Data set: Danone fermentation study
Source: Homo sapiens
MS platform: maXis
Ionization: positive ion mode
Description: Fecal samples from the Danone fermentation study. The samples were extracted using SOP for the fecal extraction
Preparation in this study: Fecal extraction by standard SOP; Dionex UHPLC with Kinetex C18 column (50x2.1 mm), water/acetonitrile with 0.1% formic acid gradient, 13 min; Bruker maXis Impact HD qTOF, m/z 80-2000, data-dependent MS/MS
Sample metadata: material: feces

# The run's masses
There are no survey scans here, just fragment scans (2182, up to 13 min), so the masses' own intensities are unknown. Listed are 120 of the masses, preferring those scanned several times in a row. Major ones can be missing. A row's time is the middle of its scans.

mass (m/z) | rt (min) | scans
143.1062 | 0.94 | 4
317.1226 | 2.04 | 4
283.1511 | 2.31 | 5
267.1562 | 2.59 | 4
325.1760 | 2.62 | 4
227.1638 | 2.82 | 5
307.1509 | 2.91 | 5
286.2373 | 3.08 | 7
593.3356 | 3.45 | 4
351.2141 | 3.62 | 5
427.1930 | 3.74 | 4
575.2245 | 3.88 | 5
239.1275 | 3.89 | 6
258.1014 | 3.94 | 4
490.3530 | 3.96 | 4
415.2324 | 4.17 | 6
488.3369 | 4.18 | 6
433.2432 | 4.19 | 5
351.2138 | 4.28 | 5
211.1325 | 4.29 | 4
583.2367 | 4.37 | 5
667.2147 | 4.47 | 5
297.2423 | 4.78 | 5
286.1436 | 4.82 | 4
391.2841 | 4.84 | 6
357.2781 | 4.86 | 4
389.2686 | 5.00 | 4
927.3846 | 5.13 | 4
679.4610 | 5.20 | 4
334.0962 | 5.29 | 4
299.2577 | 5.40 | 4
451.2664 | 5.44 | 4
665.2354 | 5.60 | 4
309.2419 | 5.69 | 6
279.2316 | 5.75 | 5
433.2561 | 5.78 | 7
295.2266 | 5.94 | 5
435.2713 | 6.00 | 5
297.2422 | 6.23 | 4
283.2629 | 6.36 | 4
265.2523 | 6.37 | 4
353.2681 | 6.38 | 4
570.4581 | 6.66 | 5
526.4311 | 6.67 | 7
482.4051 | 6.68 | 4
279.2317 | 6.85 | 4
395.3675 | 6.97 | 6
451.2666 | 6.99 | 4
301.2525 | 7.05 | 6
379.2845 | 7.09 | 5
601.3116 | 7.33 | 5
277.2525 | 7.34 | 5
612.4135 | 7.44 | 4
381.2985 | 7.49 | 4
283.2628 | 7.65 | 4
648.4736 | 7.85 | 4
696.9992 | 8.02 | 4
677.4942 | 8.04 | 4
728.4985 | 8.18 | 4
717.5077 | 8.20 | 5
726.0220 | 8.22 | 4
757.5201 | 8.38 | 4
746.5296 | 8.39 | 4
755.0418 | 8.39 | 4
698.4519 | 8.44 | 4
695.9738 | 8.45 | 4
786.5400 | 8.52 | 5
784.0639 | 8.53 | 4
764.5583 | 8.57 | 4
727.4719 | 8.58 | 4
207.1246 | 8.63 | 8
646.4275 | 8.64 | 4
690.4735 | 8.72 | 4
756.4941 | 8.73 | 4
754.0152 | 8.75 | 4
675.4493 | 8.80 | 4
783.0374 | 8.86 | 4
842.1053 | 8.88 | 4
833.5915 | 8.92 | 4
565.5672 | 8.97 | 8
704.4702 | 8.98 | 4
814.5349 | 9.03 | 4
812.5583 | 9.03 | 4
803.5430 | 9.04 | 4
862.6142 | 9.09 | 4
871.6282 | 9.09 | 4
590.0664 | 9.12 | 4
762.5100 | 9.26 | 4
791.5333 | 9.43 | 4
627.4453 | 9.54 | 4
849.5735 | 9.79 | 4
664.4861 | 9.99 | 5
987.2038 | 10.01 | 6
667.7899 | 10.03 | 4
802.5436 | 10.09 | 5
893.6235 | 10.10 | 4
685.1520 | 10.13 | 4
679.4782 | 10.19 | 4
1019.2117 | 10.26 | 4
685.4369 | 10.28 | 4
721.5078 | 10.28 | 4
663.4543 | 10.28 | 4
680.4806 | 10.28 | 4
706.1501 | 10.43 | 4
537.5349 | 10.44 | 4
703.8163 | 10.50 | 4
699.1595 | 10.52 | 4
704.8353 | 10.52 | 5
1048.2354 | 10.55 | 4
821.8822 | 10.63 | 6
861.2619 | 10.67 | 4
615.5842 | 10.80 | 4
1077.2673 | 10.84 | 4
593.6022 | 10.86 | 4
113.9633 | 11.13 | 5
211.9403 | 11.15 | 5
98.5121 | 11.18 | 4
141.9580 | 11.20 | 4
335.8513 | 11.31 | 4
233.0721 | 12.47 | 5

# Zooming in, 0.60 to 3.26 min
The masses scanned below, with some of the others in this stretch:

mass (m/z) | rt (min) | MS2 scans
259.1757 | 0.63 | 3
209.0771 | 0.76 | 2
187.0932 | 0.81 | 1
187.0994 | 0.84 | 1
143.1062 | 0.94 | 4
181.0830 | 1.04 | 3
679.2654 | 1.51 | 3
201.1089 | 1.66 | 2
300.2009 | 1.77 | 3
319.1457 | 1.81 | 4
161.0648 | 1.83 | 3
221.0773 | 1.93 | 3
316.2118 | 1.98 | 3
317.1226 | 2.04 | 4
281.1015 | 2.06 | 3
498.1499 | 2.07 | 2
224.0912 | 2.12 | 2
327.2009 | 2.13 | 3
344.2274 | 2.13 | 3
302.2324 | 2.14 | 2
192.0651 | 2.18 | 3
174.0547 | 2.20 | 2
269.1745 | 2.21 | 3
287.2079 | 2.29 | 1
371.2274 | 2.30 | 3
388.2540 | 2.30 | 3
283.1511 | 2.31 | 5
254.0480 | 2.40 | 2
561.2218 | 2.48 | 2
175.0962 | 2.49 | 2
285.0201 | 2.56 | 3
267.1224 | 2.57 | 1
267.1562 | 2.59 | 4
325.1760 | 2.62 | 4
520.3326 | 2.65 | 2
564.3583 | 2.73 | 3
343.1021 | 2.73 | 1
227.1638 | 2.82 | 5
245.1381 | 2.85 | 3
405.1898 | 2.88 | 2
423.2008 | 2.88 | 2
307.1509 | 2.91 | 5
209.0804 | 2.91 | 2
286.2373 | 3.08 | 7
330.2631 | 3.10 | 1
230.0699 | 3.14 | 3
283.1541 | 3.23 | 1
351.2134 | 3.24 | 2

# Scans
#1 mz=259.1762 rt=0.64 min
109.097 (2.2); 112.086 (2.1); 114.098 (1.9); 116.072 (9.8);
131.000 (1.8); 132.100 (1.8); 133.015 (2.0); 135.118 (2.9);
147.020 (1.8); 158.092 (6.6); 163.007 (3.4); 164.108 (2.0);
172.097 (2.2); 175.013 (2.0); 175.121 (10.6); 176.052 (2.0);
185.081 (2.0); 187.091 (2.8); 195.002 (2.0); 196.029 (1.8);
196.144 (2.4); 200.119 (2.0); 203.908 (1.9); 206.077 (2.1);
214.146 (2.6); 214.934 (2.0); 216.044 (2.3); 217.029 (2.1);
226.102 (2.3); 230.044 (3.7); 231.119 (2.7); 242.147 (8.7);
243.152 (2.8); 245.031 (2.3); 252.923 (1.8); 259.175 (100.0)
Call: Tentative composition C11H23N4O3+.

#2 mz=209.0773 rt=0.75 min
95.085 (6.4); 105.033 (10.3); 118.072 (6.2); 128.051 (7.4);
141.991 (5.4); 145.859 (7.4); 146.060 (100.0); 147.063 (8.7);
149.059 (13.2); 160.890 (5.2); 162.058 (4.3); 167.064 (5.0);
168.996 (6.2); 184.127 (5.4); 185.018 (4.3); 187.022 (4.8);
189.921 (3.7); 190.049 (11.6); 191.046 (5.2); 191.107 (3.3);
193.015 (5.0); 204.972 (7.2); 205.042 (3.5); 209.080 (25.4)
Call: Tentative composition C9H14NaO4+. A better scan would help confirm this. Some main peaks are unassigned, so the spectrum may be mixed.

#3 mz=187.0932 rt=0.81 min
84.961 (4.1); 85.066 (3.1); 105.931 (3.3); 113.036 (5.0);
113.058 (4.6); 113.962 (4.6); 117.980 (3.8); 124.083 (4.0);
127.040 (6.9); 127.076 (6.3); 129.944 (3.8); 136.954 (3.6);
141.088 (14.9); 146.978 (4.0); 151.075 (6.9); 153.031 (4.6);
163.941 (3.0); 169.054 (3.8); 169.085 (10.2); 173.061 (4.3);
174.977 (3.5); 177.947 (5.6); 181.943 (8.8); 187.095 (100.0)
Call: Tentative composition C7H16NaO4+. Another ion of the same compound would help confirm this.

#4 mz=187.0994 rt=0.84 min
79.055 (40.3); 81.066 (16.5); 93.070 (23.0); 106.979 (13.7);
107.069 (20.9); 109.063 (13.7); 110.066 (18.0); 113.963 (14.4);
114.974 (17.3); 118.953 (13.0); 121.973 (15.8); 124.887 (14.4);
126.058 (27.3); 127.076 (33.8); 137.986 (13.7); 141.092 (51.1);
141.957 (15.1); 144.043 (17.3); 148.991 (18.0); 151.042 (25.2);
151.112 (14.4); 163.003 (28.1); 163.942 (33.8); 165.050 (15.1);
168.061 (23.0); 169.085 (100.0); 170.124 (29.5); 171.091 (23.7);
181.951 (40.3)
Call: Fragments with one fitting formula: 93.070 C7H9+.

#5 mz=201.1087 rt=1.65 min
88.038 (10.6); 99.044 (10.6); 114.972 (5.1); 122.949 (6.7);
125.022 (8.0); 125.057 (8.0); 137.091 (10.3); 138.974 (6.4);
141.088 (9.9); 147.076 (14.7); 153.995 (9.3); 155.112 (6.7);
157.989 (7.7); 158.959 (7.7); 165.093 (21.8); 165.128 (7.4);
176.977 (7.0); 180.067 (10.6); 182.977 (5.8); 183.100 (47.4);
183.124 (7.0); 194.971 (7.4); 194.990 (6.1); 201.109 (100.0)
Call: Losses from the precursor: 3 H2O to 147.076, C2H4O2 to 141.088.

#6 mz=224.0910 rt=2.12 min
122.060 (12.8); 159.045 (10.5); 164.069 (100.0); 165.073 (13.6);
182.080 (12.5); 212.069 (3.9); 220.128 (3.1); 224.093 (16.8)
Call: Tentative composition C11H14NO4+. A better scan would help confirm this.

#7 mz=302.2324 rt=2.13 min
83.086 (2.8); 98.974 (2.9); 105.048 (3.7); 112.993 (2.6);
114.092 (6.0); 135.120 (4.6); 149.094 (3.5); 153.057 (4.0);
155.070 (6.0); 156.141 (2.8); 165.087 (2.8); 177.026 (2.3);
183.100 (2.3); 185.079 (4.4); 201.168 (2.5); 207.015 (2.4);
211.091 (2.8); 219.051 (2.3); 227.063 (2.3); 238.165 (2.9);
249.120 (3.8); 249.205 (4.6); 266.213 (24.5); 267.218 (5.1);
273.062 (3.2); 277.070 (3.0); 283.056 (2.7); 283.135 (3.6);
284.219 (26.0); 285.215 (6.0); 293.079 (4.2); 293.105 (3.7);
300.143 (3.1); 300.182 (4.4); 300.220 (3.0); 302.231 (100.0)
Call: Tentative composition C16H32NO4+.

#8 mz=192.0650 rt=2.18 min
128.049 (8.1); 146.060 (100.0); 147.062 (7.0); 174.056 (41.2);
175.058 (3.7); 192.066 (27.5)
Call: [M+H]+ of C10H9NO3, probably (2-oxo-2,3-dihydro-1H-indol-3-yl)acetic acid, O=C(O)CC1C(O)=Nc2ccccc21. (p = 0.78). Class: Indoles and derivatives.
Fragment ions:
  192.066 = precursor
  146.060 = C9H8NO+ (CH2O2 lost)
  128.049 = C9H6N+ (CH2O2 + H2O lost)
Possible structures for C10H9NO3 [M+H]+ (probability):
  (2-oxo-2,3-dihydro-1H-indol-3-yl)acetic acid, O=C(O)CC1C(O)=Nc2ccccc21, p=78%
  4-hydroxy-1,2-dihydroquinoline-2-carboxylic acid, O=C(O)C1C=C(O)c2ccccc2N1, p=3%
  none of these, p=19%

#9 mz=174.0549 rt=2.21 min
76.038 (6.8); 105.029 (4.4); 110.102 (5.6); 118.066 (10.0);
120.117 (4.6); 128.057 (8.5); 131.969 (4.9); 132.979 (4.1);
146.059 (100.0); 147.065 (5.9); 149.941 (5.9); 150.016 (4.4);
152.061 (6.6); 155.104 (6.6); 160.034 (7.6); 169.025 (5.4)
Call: Appears at about the same time as scan 8, and the two masses fit one molecule, C10H9NO3, as [M+H]+ there and [M+H-H2O]+ here. So this ion is probably C10H8NO2+.
Fragment ions:
  146.059 = C9H8NO+ (CO lost)
  118.066 = C8H8N+ (C2O2 lost)

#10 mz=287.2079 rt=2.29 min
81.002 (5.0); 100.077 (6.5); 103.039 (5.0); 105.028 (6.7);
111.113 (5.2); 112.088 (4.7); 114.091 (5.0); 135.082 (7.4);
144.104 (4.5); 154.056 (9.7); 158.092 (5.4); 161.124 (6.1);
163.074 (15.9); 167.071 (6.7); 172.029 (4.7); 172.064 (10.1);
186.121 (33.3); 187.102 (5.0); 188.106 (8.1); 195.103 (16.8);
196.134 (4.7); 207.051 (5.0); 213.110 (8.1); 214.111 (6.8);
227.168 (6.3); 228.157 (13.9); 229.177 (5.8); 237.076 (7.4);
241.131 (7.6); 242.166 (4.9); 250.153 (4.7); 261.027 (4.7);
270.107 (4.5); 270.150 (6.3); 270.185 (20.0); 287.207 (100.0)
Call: Fragments with one fitting formula: 158.092 C6H12N3O2+, 114.091 C6H12NO+.

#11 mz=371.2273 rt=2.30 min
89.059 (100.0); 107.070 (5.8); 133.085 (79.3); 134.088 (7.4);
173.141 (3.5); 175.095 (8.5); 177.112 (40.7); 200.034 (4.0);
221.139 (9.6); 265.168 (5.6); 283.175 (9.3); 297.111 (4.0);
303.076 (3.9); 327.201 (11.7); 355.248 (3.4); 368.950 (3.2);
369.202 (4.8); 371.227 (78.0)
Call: Composition C16H35O9+; not identified further. (p = 0.99). Class: Organooxygen compounds.
Fragment ions:
  371.227 = precursor
  327.201 = C14H31O8+ (C2H4O lost)
  283.175 = C12H27O7+ (C4H8O2 lost)
  221.139 = C10H21O5+
  177.112 = C8H17O4+
  133.085 = C6H13O3+
  107.070 = C4H11O3+
  89.059 = C4H9O2+

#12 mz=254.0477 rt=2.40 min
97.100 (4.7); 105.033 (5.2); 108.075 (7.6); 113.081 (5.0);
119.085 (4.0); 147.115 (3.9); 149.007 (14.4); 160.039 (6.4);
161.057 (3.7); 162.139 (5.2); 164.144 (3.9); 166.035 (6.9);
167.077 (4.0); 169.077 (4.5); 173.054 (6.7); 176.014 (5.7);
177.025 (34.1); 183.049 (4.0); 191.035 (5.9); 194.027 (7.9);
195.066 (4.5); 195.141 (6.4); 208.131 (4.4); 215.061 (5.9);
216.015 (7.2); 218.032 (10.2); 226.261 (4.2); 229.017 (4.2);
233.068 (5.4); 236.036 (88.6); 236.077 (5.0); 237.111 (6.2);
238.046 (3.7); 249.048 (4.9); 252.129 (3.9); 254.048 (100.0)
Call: Tentative composition C11H12NO4S+. (p = 0.66).
Fragment ions:
  254.048 = precursor
  236.036 = C11H10NO3S+ (H2O lost)
  194.027 = C9H8NO2S+ (C2H4O2 lost)
  160.039 = C9H6NO2+ (C2H6O2S lost)
  119.085 = C9H11+
  105.033 = C7H5O+

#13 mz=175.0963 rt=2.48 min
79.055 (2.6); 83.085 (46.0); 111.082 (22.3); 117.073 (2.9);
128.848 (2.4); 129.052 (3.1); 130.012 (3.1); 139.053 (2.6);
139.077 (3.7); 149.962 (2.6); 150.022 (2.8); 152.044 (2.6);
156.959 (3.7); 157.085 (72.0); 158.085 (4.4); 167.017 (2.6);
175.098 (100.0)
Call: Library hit: Suberic acid; C8H14O4; [M+H]+; C(CCCCC(=O)O)CC(=O)O. Class: Lipids and lipid-like molecules / Fatty Acyls.
Fragment ions:
  175.098 = precursor
  157.085 = C8H13O3+ (H2O lost)
  83.085 = C6H11+ (C2H4O4 lost)

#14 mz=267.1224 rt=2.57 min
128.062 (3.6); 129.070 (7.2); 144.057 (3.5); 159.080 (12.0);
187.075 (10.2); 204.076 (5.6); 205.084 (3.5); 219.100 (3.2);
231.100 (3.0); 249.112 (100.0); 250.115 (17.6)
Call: Ion C14H19O5+, likely [M+H]+ of C14H18O5; structure open. (p = 0.92).
Fragment ions:
  249.112 = C14H17O4+ (H2O lost)
  187.075 = C12H11O2+
  159.080 = C11H11O+
  129.070 = C10H9+

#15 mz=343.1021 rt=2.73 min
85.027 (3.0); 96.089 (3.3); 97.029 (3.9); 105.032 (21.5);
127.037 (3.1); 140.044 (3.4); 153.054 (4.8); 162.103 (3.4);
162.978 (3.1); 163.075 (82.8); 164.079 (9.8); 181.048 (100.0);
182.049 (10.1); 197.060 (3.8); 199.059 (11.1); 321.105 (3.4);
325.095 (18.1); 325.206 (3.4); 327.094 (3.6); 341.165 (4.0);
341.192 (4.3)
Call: Composition C15H19O9+; not identified further. (p = 0.99).
Fragment ions:
  199.059 = C9H11O5+
  181.048 = C9H9O4+
  163.075 = C10H11O2+
  153.054 = C8H9O3+
  105.032 = C7H5O+

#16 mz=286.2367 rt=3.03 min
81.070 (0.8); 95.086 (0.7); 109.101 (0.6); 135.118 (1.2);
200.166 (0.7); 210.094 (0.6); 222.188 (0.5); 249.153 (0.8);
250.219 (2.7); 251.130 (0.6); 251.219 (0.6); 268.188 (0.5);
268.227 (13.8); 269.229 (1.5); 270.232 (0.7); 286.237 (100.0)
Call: Formula candidates: C16H32NO3+, score 0.91. Top candidate: [M+H]+ of C16H31NO3. Assuming C16H32NO3+: peaks explained: 268.227 C16H30NO2+, 109.101 C8H13+, 95.086 C7H11+, 81.070 C6H9+.

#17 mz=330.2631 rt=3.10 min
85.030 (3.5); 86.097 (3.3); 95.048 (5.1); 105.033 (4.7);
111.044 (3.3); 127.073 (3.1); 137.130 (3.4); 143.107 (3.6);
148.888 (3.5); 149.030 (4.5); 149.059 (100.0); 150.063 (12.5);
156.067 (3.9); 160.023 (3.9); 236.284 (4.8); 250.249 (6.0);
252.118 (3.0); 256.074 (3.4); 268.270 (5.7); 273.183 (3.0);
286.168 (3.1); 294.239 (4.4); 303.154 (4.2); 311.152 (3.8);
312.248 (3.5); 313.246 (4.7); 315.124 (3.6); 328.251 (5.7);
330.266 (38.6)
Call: Tentative composition C18H36NO4+. (p = 0.84).
Fragment ions:
  330.266 = precursor
  149.059 = C9H9O2+
  105.033 = C7H5O+

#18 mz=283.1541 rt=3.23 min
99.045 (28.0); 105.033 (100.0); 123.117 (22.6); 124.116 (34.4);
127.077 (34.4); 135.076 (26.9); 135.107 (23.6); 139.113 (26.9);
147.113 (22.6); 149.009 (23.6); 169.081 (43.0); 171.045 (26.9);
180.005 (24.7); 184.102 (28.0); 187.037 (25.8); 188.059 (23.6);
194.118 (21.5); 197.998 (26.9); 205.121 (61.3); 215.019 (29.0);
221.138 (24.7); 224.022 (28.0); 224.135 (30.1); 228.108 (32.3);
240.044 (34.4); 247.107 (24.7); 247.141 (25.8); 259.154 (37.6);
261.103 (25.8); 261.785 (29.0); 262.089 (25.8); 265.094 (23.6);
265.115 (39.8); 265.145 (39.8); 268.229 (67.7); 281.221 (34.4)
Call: Fragments with one fitting formula: 147.113 C6H15N2O2+, 123.117 C9H15+.

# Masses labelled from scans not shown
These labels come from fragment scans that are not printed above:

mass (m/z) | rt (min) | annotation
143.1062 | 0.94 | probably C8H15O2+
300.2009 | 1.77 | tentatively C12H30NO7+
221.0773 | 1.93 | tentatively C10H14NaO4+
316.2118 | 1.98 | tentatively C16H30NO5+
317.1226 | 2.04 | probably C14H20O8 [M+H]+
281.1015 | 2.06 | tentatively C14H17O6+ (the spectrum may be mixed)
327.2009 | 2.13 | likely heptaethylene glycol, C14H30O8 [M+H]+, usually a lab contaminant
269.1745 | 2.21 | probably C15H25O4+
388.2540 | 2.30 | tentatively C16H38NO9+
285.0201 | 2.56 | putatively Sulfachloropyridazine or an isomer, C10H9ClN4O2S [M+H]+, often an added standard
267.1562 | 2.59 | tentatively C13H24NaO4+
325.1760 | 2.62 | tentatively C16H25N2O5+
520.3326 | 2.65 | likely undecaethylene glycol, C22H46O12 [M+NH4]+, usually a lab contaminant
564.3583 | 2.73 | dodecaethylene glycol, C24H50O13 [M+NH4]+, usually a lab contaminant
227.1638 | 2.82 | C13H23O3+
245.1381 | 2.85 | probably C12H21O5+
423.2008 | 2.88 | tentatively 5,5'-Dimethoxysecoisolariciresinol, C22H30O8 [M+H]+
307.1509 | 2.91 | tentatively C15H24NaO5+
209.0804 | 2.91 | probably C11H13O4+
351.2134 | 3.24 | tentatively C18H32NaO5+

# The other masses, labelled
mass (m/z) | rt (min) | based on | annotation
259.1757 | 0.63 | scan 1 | tentatively C11H23N4O3+
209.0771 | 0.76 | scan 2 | tentatively C9H14NaO4+ (the spectrum may be mixed)
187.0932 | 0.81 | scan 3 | tentatively C7H16NaO4+
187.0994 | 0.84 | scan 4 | unknown
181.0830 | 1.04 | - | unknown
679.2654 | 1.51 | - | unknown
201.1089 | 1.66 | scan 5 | unknown
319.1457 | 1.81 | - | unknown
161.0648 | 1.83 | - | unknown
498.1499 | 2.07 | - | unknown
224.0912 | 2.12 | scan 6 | tentatively C11H14NO4+
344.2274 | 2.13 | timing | probably [M+NH4]+ of the molecule that gives 327.2009 (likely heptaethylene glycol), usually a lab contaminant
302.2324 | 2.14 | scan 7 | tentatively C16H32NO4+
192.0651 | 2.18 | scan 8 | likely (2-oxo-2,3-dihydro-1H-indol-3-yl)acetic acid, C10H9NO3 [M+H]+
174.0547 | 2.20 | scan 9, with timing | probably [M+H-H2O]+ of the molecule that gives 192.0651 (likely (2-oxo-2,3-dihydro-1H-indol-3-yl)acetic acid)
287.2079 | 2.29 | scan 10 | unknown
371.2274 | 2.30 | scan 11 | C16H35O9+, in a PEG-type series, so probably a contaminant
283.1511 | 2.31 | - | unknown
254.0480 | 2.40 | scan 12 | tentatively C11H12NO4S+
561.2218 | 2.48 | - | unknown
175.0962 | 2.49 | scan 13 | putatively Suberic acid, C8H14O4 [M+H]+
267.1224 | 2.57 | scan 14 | probably C14H18O5 [M+H]+
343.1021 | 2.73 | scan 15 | C15H19O9+
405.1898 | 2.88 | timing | probably [M+H-H2O]+ of the molecule that gives 423.2008 (tentatively 5,5'-Dimethoxysecoisolariciresinol)
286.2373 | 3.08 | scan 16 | unknown
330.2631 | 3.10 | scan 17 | tentatively C18H36NO4+
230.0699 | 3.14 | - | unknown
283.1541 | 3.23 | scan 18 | unknown

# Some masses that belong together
- At 2.13 min, 2 masses probably come from one molecule, likely heptaethylene glycol (C14H30O8), usually a lab contaminant: 327.2009 [M+H]+ and 344.2274 [M+NH4]+.
- At 2.18 min, 2 masses probably come from one molecule, likely (2-oxo-2,3-dihydro-1H-indol-3-yl)acetic acid (C10H9NO3): 192.0651 [M+H]+ and 174.0547 [M+H-H2O]+.
- At 2.88 min, 2 masses probably come from one molecule, tentatively 5,5'-Dimethoxysecoisolariciresinol (C22H30O8): 423.2008 [M+H]+ and 405.1898 [M+H-H2O]+.